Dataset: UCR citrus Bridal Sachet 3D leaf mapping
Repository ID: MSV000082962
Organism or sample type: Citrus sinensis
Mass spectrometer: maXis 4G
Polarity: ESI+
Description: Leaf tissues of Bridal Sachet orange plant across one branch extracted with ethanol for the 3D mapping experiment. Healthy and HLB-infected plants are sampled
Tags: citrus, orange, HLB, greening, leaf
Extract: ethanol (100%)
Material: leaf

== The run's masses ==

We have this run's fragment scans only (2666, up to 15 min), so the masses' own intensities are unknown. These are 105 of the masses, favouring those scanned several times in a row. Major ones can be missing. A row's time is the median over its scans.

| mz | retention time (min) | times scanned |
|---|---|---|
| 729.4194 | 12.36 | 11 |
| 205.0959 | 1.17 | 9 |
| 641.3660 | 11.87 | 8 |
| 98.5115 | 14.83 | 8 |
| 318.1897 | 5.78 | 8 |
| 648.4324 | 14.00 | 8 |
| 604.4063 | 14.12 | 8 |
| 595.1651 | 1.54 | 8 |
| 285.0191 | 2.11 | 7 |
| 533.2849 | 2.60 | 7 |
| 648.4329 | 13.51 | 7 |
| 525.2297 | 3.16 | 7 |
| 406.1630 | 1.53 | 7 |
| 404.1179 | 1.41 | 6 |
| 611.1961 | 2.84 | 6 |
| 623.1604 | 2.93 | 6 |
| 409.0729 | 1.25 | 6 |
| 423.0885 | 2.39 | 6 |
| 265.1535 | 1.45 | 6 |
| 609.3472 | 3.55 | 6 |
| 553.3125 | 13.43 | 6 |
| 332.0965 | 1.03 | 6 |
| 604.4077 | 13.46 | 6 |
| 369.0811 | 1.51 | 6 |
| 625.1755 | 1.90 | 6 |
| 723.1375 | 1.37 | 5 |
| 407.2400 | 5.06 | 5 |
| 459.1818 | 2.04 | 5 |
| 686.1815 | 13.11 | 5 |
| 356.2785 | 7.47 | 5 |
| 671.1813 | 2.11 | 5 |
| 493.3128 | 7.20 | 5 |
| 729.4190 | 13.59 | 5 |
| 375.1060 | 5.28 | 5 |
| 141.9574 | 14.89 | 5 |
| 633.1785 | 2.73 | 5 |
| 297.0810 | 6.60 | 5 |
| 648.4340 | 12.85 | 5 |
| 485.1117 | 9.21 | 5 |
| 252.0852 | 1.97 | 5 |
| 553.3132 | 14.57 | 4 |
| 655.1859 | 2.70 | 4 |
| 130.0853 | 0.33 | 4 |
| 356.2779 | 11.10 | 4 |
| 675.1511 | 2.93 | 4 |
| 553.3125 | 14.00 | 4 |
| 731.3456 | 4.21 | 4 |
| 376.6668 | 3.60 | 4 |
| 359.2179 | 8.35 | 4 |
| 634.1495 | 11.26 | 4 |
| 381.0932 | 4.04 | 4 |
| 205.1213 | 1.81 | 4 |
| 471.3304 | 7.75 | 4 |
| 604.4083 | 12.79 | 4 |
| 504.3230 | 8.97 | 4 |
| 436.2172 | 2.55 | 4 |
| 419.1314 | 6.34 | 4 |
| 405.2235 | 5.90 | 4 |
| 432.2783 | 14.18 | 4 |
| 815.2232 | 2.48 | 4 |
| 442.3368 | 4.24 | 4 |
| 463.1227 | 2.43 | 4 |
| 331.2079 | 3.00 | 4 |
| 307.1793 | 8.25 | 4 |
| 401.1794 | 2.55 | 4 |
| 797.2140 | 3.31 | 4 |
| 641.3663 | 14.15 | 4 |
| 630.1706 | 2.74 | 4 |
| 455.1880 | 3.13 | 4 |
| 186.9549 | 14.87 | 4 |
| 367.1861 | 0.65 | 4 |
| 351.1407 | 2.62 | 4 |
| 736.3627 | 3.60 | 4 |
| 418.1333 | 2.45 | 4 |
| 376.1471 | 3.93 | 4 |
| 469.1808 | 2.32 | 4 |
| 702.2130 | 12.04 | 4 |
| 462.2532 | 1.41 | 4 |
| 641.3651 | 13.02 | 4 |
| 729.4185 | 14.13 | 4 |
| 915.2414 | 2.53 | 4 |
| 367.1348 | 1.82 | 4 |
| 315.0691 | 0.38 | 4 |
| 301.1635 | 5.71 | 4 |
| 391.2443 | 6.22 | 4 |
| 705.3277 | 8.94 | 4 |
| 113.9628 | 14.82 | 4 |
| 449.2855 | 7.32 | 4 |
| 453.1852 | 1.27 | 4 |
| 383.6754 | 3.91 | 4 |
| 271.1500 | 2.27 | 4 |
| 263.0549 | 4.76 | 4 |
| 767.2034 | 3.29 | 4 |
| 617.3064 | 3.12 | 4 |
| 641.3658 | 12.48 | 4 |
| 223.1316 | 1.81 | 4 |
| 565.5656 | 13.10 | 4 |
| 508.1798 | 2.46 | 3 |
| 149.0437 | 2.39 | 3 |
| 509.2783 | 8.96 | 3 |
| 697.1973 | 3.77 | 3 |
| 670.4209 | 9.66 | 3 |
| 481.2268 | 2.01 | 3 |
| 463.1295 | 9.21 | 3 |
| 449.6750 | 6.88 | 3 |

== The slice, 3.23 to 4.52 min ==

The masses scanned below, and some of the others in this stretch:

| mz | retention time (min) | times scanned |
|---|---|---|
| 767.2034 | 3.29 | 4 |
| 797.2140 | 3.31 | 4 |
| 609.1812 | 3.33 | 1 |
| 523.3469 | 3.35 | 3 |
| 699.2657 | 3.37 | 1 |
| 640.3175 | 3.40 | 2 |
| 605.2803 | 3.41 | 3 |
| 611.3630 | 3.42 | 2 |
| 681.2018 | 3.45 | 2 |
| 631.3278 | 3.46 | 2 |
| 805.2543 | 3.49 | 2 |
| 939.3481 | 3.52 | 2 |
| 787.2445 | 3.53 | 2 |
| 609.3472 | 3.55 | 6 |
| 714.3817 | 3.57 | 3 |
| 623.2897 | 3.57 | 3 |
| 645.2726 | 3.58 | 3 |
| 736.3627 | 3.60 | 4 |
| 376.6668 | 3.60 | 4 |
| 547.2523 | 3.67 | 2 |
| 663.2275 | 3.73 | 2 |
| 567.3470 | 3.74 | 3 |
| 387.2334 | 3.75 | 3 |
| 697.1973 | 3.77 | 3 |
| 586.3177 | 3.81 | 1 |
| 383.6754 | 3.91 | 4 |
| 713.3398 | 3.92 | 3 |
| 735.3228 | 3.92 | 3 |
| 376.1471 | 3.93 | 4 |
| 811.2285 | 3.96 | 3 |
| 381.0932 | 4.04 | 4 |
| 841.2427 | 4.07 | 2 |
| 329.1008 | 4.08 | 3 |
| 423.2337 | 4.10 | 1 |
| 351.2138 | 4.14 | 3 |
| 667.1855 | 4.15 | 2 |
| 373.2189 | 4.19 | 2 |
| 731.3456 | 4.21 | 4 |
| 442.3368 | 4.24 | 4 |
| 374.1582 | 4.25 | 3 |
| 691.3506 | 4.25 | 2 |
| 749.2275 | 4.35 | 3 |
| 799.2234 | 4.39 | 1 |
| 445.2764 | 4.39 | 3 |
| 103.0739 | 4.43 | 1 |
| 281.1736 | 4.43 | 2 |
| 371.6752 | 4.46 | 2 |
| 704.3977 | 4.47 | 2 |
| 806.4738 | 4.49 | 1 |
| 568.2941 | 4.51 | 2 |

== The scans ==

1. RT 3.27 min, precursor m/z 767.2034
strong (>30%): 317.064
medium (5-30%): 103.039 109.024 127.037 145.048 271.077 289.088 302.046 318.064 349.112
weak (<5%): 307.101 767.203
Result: Likely formula C34H38O20 ([M+H]+, ion C34H39O20+).
Possible structures for C34H38O20 [M+H]+ (probability):
COc1cc(-c2oc3cc(O)cc(O)c3c(=O)c2OC2OC(COC(=O)CC(C)(O)CC(=O)O)C(O)C(O)C2OC2OC(C)C(=O)C(O)C2O)ccc1O (in silico) 0.11
other 0.89
Peaks:
767.203: C34H39O20+ precursor
349.112: C14H21O10+
317.064: C16H13O7+
307.101: C12H19O9+
289.088: C12H17O8+
271.077: C19H11O2+
145.048: C6H9O4+
127.037: C6H7O3+
103.039: C4H7O3+

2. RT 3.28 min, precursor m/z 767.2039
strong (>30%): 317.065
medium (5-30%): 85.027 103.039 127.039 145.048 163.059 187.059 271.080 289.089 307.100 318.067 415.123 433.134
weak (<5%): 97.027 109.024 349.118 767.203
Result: Likely formula C34H38O20 ([M+H]+, ion C34H39O20+).
Possible structures for C34H38O20 [M+H]+ (probability):
COc1cc(-c2oc3cc(O)cc(O)c3c(=O)c2OC2OC(COC(=O)CC(C)(O)CC(=O)O)C(O)C(O)C2OC2OC(C)C(=O)C(O)C2O)ccc1O (in silico) 0.11
other 0.89
Peaks:
767.203: C34H39O20+ precursor
433.134: C18H25O12+
415.123: C18H23O11+
349.118: C25H17O2+
317.065: C16H13O7+
307.100: C12H19O9+
289.089: C12H17O8+
271.080: C12H15O7+
187.059: C8H11O5+
163.059: C6H11O5+
145.048: C6H9O4+
127.039: C6H7O3+
103.039: C4H7O3+
97.027: C5H5O2+
85.027: C4H5O2+

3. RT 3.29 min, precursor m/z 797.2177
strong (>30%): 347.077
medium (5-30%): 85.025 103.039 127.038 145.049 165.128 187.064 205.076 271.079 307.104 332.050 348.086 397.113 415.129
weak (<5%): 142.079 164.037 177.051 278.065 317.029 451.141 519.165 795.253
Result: Likely formula C35H40O21 ([M+H]+, ion C35H41O21+). Likely class: Saccharolipids. A better scan would help confirm this.
Peaks:
415.129: C29H19O3+
397.113: C18H21O10+
317.029: C15H9O8+
307.104: C12H19O9+
271.079: C12H15O7+
165.128: C11H17O+
145.049: C6H9O4+
127.038: C6H7O3+
103.039: C4H7O3+

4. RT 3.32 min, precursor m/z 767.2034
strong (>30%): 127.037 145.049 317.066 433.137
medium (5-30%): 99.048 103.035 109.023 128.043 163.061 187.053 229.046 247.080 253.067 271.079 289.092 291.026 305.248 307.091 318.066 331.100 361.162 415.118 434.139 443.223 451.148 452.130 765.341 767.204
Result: Likely formula C34H38O20 ([M+H]+, ion C34H39O20+).
Possible structures for C34H38O20 [M+H]+ (probability):
COc1cc(-c2oc3cc(O)cc(O)c3c(=O)c2OC2OC(COC(=O)CC(C)(O)CC(=O)O)C(O)C(O)C2OC2OC(C)C(=O)C(O)C2O)ccc1O (in silico) 0.11
other 0.89
Peaks:
767.204: C34H39O20+ precursor
451.148: C18H27O13+
433.137: C18H25O12+
361.162: C20H25O6+
331.100: C14H19O9+
317.066: C16H13O7+
289.092: C12H17O8+
271.079: C12H15O7+
247.080: C10H15O7+
163.061: C6H11O5+
145.049: C6H9O4+
127.037: C6H7O3+

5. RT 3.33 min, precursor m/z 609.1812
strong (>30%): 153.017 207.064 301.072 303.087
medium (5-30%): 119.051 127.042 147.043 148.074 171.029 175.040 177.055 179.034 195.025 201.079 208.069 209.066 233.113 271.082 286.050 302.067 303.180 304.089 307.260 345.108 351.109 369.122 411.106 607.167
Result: Ion formula C28H33O15+; adduct and structure open.
Peaks:
411.106: C22H19O8+
303.087: C16H15O6+
301.072: C16H13O6+
271.082: C12H15O7+
207.064: C11H11O4+
179.034: C9H7O4+
177.055: C10H9O3+
171.029: C7H7O5+
153.017: C7H5O4+
147.043: C9H7O2+

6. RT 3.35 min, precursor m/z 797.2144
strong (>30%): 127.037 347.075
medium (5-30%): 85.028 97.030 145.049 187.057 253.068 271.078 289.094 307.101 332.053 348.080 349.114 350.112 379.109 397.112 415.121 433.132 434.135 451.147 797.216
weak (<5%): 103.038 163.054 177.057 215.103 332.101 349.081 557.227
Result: Likely formula C35H40O21 ([M+H]+, ion C35H41O21+).
Peaks:
797.216: C35H41O21+ precursor
451.147: C18H27O13+
433.132: C18H25O12+
397.112: C18H21O10+
349.114: C14H21O10+
347.075: C17H15O8+
307.101: C12H19O9+
289.094: C12H17O8+
271.078: C12H15O7+
253.068: C12H13O6+
163.054: C13H7+
145.049: C6H9O4+
127.037: C6H7O3+
103.038: C4H7O3+
85.028: C4H5O2+

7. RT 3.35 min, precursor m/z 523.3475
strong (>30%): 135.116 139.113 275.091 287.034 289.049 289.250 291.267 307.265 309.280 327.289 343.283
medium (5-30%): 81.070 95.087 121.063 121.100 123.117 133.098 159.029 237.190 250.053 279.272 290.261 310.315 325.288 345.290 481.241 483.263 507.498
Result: Precursor loses C6H12O6 to 343.283. Small ions: 139.113 C9H15O+, 95.087 C7H11+, 81.070 C6H9+.

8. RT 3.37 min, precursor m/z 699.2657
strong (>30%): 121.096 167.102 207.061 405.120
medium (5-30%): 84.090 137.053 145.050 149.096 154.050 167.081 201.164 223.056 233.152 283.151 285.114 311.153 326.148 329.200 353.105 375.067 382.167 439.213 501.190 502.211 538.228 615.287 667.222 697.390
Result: Best ion formula, uncertain: C36H43O14+. A better scan would help confirm this.
Peaks:
353.105: C13H21O11+
283.151: C15H23O5+
233.152: C15H21O2+
201.164: C15H21+
149.096: C10H13O+
145.050: C6H9O4+

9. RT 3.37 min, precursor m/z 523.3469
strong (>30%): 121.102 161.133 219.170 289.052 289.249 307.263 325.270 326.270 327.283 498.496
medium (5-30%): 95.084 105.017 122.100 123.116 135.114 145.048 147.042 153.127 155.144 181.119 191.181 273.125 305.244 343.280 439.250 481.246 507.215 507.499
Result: Precursor loses C6H12O6 to 343.280. Small ions: 121.102 C9H13+, 105.017 C3H5O4+.

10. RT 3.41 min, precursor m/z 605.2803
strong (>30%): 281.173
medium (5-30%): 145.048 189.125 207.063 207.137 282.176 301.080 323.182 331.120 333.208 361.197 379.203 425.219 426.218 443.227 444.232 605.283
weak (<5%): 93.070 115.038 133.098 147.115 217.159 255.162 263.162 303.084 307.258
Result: Ranked ion formulas (unconfirmed): C29H41N4O10+ 0.16. Precursor loses C6H10O5 to 443.227, C6H12O6 to 425.219, C12H20O10 to 281.173.

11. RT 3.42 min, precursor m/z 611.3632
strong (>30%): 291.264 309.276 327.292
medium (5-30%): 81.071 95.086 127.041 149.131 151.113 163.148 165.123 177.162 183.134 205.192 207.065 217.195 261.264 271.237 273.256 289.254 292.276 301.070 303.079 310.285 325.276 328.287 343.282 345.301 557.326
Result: Small ions: 163.148 C12H19+, 95.086 C7H11+, 81.071 C6H9+.

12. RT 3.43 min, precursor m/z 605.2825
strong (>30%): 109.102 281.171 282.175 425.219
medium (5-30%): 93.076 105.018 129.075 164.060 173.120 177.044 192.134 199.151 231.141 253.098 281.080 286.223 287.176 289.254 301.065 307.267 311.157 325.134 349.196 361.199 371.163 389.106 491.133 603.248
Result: Precursor loses C6H12O6 to 425.219. Small ions: 109.102 C8H13+, 105.018 C3H5O4+.

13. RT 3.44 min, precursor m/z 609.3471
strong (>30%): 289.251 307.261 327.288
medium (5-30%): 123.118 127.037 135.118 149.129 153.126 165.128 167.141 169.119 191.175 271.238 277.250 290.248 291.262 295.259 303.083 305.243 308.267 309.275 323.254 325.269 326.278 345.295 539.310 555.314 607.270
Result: Precursor loses 3 H2O to 555.314. Small ions: 135.118 C10H15+, 123.118 C9H15+.

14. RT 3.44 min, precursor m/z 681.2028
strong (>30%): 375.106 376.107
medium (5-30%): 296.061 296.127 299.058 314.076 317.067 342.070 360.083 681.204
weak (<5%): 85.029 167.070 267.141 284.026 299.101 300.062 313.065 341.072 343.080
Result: Likely formula C31H36O17 ([M+H]+, ion C31H37O17+).
Peaks:
681.204: C31H37O17+ precursor
375.106: C19H19O8+
343.080: C18H15O7+
341.072: C11H17O12+
299.058: C9H15O11+
267.141: C11H23O7+
167.070: C9H11O3+
85.029: C4H5O2+

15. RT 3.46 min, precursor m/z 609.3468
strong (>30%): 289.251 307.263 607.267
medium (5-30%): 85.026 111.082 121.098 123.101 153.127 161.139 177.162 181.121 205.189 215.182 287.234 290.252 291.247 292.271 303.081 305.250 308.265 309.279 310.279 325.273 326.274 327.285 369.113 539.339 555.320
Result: Small ions: 161.139 C6H17N4O+, 111.082 C7H11O+.

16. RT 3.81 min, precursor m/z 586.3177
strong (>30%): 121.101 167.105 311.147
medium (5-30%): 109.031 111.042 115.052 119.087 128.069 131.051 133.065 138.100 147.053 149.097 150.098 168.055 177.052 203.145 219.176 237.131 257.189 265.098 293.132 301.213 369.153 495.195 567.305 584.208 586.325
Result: Small ions: 121.101 C9H13+.

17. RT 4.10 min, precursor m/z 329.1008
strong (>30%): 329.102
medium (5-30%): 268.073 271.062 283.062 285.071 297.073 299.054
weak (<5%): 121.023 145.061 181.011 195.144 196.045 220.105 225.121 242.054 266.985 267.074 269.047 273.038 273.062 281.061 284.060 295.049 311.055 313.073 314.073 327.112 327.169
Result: Likely formula C18H16O6 ([M+H]+, ion C18H17O6+).
Possible structures for C18H16O6 [M+H]+ (probability):
4'-Hydroxy-5,6,7-trimethoxyflavone, COc1cc2oc(-c3ccc(O)cc3)cc(=O)c2c(OC)c1OC 0.33
6-hydroxy-2-(2,3,4-trimethoxyphenyl)chromen-4-one, COc1ccc(-c2cc(=O)c3cc(O)ccc3o2)c(OC)c1OC 0.05
5-hydroxy-3,6-dimethoxy-2-(2-methoxyphenyl)chromen-4-one, COc1ccccc1-c1oc2ccc(OC)c(O)c2c(=O)c1OC 0.04
2-(2-hydroxyphenyl)-5,6,7-trimethoxychromen-4-one, COc1cc2oc(-c3ccccc3O)cc(=O)c2c(OC)c1OC 0.03
other 0.55
Peaks:
329.102: C18H17O6+ precursor
313.073: C17H13O6+ (CH4 lost)
299.054: C16H11O6+ (C2H6 lost)
297.073: C17H13O5+ (CH4O lost)
273.038: C14H9O6+ (C4H8 lost)
271.062: C15H11O5+ (C3H6O lost)
181.011: C8H5O5+

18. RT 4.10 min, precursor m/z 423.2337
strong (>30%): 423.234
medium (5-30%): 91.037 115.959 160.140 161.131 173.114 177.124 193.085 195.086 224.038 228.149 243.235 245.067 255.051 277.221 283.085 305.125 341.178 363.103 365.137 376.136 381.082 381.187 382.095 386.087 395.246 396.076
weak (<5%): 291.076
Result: Precursor loses C3H6 to 381.187. Small ions: 91.037 C3H7O3+.

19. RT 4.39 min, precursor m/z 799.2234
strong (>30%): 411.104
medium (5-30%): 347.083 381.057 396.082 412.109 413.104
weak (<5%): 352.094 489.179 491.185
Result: Ion formula C40H40NaO16+; adduct and structure open.

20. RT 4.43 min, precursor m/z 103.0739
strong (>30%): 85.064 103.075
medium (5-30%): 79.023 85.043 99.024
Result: Likely formula C5H10O2 ([M+H]+, ion C5H11O2+). A better scan would help confirm this.
Possible structures for C5H10O2 [M+H]+ (probability):
2,3-dimethyloxetan-3-ol, CC1OCC1(C)O 0.15
(4-methyloxetan-2-yl)methanol, CC1CC(CO)O1 0.09
2-ethyloxetan-2-ol, CCC1(O)CCO1 0.05
other 0.71
Peaks:
103.075: C5H11O2+ precursor
85.064: C5H9O+ (H2O lost)

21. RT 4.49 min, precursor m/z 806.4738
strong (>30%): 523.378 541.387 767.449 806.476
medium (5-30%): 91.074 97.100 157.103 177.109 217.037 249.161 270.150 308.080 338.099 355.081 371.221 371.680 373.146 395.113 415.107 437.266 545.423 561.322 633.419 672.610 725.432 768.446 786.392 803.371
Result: Small ions: 97.100 C7H13+, 91.074 C4H11O2+.

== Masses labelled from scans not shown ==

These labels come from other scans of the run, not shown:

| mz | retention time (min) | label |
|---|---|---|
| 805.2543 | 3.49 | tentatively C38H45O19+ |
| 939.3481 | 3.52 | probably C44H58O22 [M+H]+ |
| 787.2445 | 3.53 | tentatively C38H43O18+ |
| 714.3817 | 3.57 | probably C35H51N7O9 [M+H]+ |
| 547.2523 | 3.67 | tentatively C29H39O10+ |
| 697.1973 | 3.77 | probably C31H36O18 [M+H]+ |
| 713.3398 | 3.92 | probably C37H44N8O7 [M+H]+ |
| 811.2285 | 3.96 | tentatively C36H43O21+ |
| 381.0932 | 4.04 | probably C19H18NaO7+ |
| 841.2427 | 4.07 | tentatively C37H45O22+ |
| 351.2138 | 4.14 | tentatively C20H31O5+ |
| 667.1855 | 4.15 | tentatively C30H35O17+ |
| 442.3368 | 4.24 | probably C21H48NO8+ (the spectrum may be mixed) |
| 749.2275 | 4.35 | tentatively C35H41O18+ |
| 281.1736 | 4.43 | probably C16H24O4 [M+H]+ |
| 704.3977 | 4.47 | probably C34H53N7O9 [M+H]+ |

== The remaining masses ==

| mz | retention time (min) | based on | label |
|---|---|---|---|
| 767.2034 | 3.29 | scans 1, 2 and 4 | probably C34H38O20 [M+H]+ |
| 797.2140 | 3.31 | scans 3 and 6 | probably C35H40O21 [M+H]+ |
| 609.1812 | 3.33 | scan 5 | C28H33O15+ |
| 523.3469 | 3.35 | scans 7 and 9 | not assigned |
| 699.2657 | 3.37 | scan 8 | tentatively C36H43O14+ |
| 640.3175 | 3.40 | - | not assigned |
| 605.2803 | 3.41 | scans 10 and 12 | not assigned |
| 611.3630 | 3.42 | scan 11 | not assigned |
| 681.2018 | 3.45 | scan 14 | probably C31H36O17 [M+H]+ |
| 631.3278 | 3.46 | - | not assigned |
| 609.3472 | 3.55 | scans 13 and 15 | not assigned |
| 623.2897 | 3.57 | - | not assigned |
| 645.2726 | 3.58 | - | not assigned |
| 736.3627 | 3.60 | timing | probably [M+Na]+ of the molecule that gives 714.3817 (C35H51N7O9) |
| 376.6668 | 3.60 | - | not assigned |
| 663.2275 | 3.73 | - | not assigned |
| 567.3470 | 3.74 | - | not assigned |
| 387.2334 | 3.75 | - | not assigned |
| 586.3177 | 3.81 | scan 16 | not assigned |
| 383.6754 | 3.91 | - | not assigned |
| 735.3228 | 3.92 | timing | probably [M+Na]+ of the molecule that gives 713.3398 (C37H44N8O7) |
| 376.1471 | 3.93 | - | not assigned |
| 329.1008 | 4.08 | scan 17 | probably C18H16O6 [M+H]+ |
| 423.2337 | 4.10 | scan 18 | not assigned |
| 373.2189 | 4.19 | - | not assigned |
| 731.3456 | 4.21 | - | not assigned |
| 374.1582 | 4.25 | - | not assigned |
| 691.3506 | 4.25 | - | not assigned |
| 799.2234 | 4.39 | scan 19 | C40H40NaO16+ |
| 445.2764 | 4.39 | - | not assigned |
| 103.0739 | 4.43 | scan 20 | probably C5H10O2 [M+H]+ |
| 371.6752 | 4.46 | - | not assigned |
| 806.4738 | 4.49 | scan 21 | not assigned |
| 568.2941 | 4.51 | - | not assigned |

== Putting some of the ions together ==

- At 3.57 min, 2 masses probably come from one molecule, C35H51N7O9: 714.3817 [M+H]+ and 736.3627 [M+Na]+.
- At 3.92 min, 2 masses probably come from one molecule, C37H44N8O7: 713.3398 [M+H]+ and 735.3228 [M+Na]+.